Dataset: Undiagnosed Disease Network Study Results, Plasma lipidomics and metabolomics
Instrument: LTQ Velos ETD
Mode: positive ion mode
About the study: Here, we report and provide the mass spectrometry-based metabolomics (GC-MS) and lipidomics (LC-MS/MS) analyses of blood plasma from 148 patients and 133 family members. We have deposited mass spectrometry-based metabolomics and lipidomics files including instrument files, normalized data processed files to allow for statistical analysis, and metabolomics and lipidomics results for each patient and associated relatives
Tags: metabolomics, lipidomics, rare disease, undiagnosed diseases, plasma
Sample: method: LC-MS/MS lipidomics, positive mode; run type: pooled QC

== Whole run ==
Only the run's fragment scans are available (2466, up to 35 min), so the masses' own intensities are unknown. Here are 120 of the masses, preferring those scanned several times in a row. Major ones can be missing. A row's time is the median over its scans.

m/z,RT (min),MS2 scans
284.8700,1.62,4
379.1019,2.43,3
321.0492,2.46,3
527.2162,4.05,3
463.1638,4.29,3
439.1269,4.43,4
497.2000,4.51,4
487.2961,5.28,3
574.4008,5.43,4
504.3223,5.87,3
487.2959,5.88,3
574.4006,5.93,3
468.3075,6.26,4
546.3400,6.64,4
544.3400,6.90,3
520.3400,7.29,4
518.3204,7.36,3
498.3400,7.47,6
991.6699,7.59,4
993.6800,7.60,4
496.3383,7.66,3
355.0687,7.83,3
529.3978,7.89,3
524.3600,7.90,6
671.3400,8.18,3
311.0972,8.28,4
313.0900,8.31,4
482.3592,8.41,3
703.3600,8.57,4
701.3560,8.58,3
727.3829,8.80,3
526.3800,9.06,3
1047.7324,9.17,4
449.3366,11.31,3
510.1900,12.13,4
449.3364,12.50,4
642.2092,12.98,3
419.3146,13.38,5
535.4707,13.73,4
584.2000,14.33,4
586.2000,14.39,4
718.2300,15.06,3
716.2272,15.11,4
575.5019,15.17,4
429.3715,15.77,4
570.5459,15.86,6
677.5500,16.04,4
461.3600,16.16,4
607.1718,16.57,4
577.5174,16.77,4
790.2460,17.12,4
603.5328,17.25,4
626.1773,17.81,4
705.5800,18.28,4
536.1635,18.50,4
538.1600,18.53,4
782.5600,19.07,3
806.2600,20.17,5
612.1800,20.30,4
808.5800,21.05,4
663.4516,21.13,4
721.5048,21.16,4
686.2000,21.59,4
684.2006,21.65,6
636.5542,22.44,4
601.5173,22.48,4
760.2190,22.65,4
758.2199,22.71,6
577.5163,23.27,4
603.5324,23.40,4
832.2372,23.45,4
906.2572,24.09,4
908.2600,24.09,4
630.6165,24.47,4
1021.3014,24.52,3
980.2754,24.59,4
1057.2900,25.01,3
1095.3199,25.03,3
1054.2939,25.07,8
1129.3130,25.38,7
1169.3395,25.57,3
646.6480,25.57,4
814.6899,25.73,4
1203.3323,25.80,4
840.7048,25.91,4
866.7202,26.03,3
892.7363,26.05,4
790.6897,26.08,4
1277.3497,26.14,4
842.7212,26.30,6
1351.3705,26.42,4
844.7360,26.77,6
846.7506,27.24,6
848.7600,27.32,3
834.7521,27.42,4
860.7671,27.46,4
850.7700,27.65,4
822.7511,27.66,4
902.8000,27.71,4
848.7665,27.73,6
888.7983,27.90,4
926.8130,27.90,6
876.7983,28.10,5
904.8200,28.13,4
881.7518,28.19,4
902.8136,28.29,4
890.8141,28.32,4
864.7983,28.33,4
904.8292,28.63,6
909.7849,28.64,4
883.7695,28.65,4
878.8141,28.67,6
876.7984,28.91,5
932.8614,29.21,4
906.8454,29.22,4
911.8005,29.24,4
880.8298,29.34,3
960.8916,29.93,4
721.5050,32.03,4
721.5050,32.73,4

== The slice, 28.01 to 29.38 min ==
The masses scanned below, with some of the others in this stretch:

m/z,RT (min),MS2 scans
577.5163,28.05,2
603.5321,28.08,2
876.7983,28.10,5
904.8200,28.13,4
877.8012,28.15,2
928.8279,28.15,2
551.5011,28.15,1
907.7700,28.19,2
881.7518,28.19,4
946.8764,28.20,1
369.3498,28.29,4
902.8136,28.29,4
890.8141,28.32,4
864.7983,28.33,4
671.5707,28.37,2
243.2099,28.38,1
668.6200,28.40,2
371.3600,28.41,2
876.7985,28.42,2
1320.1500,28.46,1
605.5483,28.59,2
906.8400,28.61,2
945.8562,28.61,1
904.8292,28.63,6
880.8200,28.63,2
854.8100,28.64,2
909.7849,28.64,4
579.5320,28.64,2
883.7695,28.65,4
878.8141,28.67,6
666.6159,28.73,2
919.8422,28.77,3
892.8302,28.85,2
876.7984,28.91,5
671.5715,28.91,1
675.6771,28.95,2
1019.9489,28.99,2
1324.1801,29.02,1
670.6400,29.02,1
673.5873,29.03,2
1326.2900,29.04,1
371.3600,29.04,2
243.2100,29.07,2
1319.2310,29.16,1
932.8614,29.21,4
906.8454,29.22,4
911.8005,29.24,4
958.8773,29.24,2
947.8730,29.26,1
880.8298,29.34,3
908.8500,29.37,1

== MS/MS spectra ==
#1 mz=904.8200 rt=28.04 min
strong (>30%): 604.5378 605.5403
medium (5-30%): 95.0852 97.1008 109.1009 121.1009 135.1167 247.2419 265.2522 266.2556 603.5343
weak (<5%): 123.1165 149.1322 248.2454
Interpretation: Tentative composition C57H108NO6+. What was isolated is the M+2 isotope of that ion.

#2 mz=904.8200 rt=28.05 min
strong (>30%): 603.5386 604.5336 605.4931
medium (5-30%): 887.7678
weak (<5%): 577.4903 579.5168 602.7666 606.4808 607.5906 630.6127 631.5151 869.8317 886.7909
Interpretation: Tentative composition C57H108NO6+. What was isolated is the M+2 isotope of that ion.

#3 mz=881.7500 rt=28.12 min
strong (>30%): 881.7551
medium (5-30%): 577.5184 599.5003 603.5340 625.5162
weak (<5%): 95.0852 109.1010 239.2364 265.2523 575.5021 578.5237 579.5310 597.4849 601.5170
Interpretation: C55H102NaO6+; most likely C55H102O6 as [M+Na]+. No structure assigned. Likely class: Glycerolipids.
Assigned peaks: 95.0852 C7H11+; 109.1010 C8H13+; 239.2364 C16H31O+; 265.2523 C18H33O+; 577.5184 C37H69O4+; 579.5310 C35H72NaO4+; 597.4849 C37H66NaO4+; 603.5340 C39H71O4+; 625.5162 C39H70NaO4+; 881.7551 C55H102NaO6+ (precursor)

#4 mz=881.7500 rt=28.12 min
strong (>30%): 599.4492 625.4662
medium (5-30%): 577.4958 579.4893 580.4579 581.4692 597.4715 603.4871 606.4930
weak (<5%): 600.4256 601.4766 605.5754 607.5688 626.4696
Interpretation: Ion formula C55H102NaO6+; adduct and structure open. A better scan would help confirm this. Much of the strong signal is not assigned to this ion.

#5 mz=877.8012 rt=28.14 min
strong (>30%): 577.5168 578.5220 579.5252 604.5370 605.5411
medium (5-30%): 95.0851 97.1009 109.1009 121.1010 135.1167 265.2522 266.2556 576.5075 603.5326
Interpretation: Tentative composition C55H106NO6+. What was isolated is the M+1 isotope of that ion.

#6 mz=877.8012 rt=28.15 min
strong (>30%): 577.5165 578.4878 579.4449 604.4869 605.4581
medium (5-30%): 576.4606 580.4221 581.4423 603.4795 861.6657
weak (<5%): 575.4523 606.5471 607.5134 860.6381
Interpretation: Tentative composition C55H106NO6+. What was isolated is the M+1 isotope of that ion.

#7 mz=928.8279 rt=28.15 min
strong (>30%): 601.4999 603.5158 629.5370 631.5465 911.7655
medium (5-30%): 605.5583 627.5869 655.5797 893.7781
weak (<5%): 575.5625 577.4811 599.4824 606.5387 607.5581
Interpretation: Ion formula C59H110NO6+; adduct and structure open. Much of the strong signal is not assigned to this ion.

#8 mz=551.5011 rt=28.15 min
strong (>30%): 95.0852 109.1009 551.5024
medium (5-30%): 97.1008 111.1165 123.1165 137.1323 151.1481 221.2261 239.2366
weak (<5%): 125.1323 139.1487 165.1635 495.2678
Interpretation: Ion formula C35H67O4+; adduct and structure open. Likely class: Glycerolipids.
Assigned peaks: 95.0852 C7H11+; 97.1008 C7H13+; 109.1009 C8H13+; 111.1165 C8H15+; 123.1165 C9H15+; 125.1323 C9H17+; 137.1323 C10H17+; 151.1481 C11H19+; 165.1635 C12H21+; 221.2261 C16H29+; 239.2366 C16H31O+; 551.5024 C35H67O4+ (precursor)

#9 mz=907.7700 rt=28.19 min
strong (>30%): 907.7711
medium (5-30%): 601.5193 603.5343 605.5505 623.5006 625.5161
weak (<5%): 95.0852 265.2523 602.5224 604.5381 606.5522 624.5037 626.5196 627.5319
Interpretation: C57H104NaO6+; most likely C57H104O6 as [M+Na]+. No structure assigned. Likely class: Glycerolipids.
Assigned peaks: 95.0852 C7H11+; 265.2523 C18H33O+; 601.5193 C39H69O4+; 603.5343 C39H71O4+; 605.5505 C39H73O4+; 623.5006 C39H68NaO4+; 907.7711 C57H104NaO6+ (precursor)

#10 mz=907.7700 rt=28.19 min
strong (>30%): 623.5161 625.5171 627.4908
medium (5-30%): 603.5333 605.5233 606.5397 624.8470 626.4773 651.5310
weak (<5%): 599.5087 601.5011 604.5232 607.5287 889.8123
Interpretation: C57H104NaO6+; most likely C57H104O6 as [M+Na]+. No structure assigned. A better scan would help confirm this.
Assigned peaks: 605.5233 C40H70NaO2+; 651.5310 C41H72NaO4+

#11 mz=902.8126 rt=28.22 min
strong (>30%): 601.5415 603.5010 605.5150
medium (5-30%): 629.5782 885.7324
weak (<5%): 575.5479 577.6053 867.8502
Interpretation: Ion formula C57H108NO6+; adduct and structure open. A better scan would help confirm this.

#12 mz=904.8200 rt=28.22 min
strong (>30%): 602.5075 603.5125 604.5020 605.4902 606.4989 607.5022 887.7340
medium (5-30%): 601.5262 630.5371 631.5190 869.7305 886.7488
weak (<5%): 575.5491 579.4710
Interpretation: Tentative composition C57H108NO6+. What was isolated is the M+2 isotope of that ion.

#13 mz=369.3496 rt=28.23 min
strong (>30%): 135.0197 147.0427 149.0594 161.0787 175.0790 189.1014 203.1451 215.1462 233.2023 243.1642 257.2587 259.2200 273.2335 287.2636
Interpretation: Tentative composition C27H45+. A better scan would help confirm this. Much of the strong signal is not assigned to this ion.

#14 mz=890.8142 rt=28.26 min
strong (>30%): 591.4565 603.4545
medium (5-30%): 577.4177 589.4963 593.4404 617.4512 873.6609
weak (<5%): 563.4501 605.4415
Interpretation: Tentative composition C56H108NO6+. Much of the strong signal is not assigned to this ion.

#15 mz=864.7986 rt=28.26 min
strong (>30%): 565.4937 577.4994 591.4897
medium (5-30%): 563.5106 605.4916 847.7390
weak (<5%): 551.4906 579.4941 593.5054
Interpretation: Tentative composition C54H106NO6+. Much of the strong signal is not assigned to this ion.

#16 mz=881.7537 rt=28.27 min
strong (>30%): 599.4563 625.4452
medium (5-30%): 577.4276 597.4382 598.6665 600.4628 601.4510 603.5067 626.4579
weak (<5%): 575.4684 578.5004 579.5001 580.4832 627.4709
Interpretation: Ion formula C55H102NaO6+; adduct and structure open. A better scan would help confirm this. Much of the strong signal is not assigned to this ion.

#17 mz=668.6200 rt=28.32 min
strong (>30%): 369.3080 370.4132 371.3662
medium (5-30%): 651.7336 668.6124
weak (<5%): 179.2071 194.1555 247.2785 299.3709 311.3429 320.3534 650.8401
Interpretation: Tentative composition C41H82NO5+. A better scan would help confirm this. Much of the strong signal is not assigned to this ion.

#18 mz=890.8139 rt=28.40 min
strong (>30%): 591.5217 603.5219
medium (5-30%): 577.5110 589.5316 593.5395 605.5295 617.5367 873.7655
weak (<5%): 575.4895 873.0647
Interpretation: Ion formula C56H108NO6+; adduct and structure open.
Assigned peaks: 591.5217 C37H69NO4+•; 603.5219 C38H69NO4+•; 617.5367 C39H71NO4+•

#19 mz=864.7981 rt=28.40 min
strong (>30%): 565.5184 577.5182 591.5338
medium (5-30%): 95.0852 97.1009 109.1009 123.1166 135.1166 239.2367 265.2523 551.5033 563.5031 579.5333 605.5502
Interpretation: Level 3: TG 51:1 | C54H102O6 | [M+NH4]+.
Assigned peaks: 95.0852 C7H11+; 97.1009 C7H13+; 109.1009 C8H13+; 123.1166 C9H15+; 135.1166 C10H15+; 239.2367 C16H31O+; 265.2523 C18H33O+; 551.5033 C35H67O4+; 563.5031 C36H67O4+; 565.5184 C36H69O4+; 577.5182 C37H69O4+; 579.5333 C37H71O4+; 591.5338 C38H71O4+; 605.5502 C39H73O4+

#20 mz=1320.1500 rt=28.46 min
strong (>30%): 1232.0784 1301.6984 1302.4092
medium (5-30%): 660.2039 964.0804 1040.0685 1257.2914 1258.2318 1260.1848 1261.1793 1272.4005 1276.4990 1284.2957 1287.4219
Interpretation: Ion formula C90H152NaO4+; adduct and structure open. Another ion of the same compound would help confirm this.

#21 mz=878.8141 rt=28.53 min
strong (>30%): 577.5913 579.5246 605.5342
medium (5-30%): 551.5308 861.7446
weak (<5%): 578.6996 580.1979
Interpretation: Ion formula C55H108NO6+; adduct and structure open.
Assigned peaks: 577.5913 C39H77O2+; 605.5342 C38H71NO4+•

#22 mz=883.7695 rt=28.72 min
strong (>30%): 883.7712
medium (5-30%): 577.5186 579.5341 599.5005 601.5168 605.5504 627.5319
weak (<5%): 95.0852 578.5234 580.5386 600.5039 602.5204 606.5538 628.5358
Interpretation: C55H104NaO6+; most likely C55H104O6 as [M+Na]+. No structure assigned.
Assigned peaks: 95.0852 C7H11+; 577.5186 C37H69O4+; 579.5341 C37H71O4+; 599.5005 C37H68NaO4+; 605.5504 C39H73O4+; 627.5319 C39H72NaO4+; 883.7712 C55H104NaO6+ (precursor)

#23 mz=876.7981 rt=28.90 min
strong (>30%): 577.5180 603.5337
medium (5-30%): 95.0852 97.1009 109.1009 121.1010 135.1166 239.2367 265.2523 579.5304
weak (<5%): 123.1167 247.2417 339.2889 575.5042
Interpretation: Lipid: TG 52:2 (C55H102O6, [M+NH4]+). Only the total of carbons and double bonds is known.
Assigned peaks: 95.0852 C7H11+; 97.1009 C7H13+; 109.1009 C8H13+; 121.1010 C9H13+; 123.1167 C9H15+; 135.1166 C10H15+; 239.2367 C16H31O+; 247.2417 C18H31+; 265.2523 C18H33O+; 575.5042 C37H67O4+; 577.5180 C37H69O4+; 603.5337 C39H71O4+

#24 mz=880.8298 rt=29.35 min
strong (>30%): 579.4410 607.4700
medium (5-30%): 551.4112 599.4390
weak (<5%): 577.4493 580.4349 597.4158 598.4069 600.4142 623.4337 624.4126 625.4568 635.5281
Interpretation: Tentative composition C55H110NO6+. Much of the strong signal is not assigned to this ion.

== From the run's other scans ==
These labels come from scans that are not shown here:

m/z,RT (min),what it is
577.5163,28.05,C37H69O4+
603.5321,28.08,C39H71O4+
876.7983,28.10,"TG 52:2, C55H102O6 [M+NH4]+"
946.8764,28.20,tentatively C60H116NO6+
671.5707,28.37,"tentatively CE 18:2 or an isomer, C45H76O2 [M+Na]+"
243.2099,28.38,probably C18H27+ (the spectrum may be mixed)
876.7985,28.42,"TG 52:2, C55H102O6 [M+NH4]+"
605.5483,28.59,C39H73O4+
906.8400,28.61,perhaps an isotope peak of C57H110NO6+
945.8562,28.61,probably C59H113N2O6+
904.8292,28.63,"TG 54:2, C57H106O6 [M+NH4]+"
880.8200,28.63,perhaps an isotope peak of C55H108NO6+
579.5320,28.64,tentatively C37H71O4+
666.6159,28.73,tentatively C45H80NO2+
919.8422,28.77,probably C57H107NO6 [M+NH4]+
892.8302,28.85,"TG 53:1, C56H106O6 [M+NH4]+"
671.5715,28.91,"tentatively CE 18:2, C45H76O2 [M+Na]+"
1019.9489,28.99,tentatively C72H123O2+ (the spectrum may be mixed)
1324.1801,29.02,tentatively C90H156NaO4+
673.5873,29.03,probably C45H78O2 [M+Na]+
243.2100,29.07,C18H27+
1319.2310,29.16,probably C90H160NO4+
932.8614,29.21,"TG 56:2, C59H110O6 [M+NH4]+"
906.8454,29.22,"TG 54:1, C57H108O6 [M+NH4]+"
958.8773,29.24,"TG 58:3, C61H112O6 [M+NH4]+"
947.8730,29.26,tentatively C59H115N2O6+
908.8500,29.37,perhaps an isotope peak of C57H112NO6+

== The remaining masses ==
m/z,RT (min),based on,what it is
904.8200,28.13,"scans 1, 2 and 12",perhaps an isotope peak of C57H108NO6+
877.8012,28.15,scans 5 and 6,perhaps an isotope peak of C55H106NO6+
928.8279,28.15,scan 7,probably C59H110NO6+ (the spectrum may be mixed)
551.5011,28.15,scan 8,C35H67O4+
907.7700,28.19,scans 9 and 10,probably C57H104O6 [M+Na]+
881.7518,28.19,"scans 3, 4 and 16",probably C55H102O6 [M+Na]+
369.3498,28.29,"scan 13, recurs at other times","tentatively C27H45+ (the spectrum may be mixed) (perhaps background, or a peak's tail)"
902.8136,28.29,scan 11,probably C57H108NO6+
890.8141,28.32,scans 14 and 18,tentatively C56H108NO6+ (the spectrum may be mixed)
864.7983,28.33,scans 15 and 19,"TG 51:1, C54H102O6 [M+NH4]+"
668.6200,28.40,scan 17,tentatively C41H82NO5+ (the spectrum may be mixed)
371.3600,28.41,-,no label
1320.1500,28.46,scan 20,probably C90H152NaO4+
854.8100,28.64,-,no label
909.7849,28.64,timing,probably [M+Na]+ of the molecule that gives 904.8292 (TG 54:2)
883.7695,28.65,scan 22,probably C55H104O6 [M+Na]+
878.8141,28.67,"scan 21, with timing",probably [M+NH4]+ of the molecule that gives 883.7695 (C55H104O6)
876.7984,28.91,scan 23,"TG 52:2, C55H102O6 [M+NH4]+"
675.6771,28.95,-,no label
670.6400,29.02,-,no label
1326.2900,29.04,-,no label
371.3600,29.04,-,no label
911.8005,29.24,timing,probably [M+Na]+ of the molecule that gives 906.8454 (TG 54:1)
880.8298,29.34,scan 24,tentatively C55H110NO6+ (the spectrum may be mixed)

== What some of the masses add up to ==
- At 28.63 min, 2 masses probably come from one molecule, TG 54:2 (C57H106O6): 904.8292 [M+NH4]+ and 909.7849 [M+Na]+.
- At 28.65 min, 2 masses probably come from one molecule, C55H104O6: 883.7695 [M+Na]+ and 878.8141 [M+NH4]+.
- At 29.22 min, 2 masses probably come from one molecule, TG 54:1 (C57H108O6): 906.8454 [M+NH4]+ and 911.8005 [M+Na]+.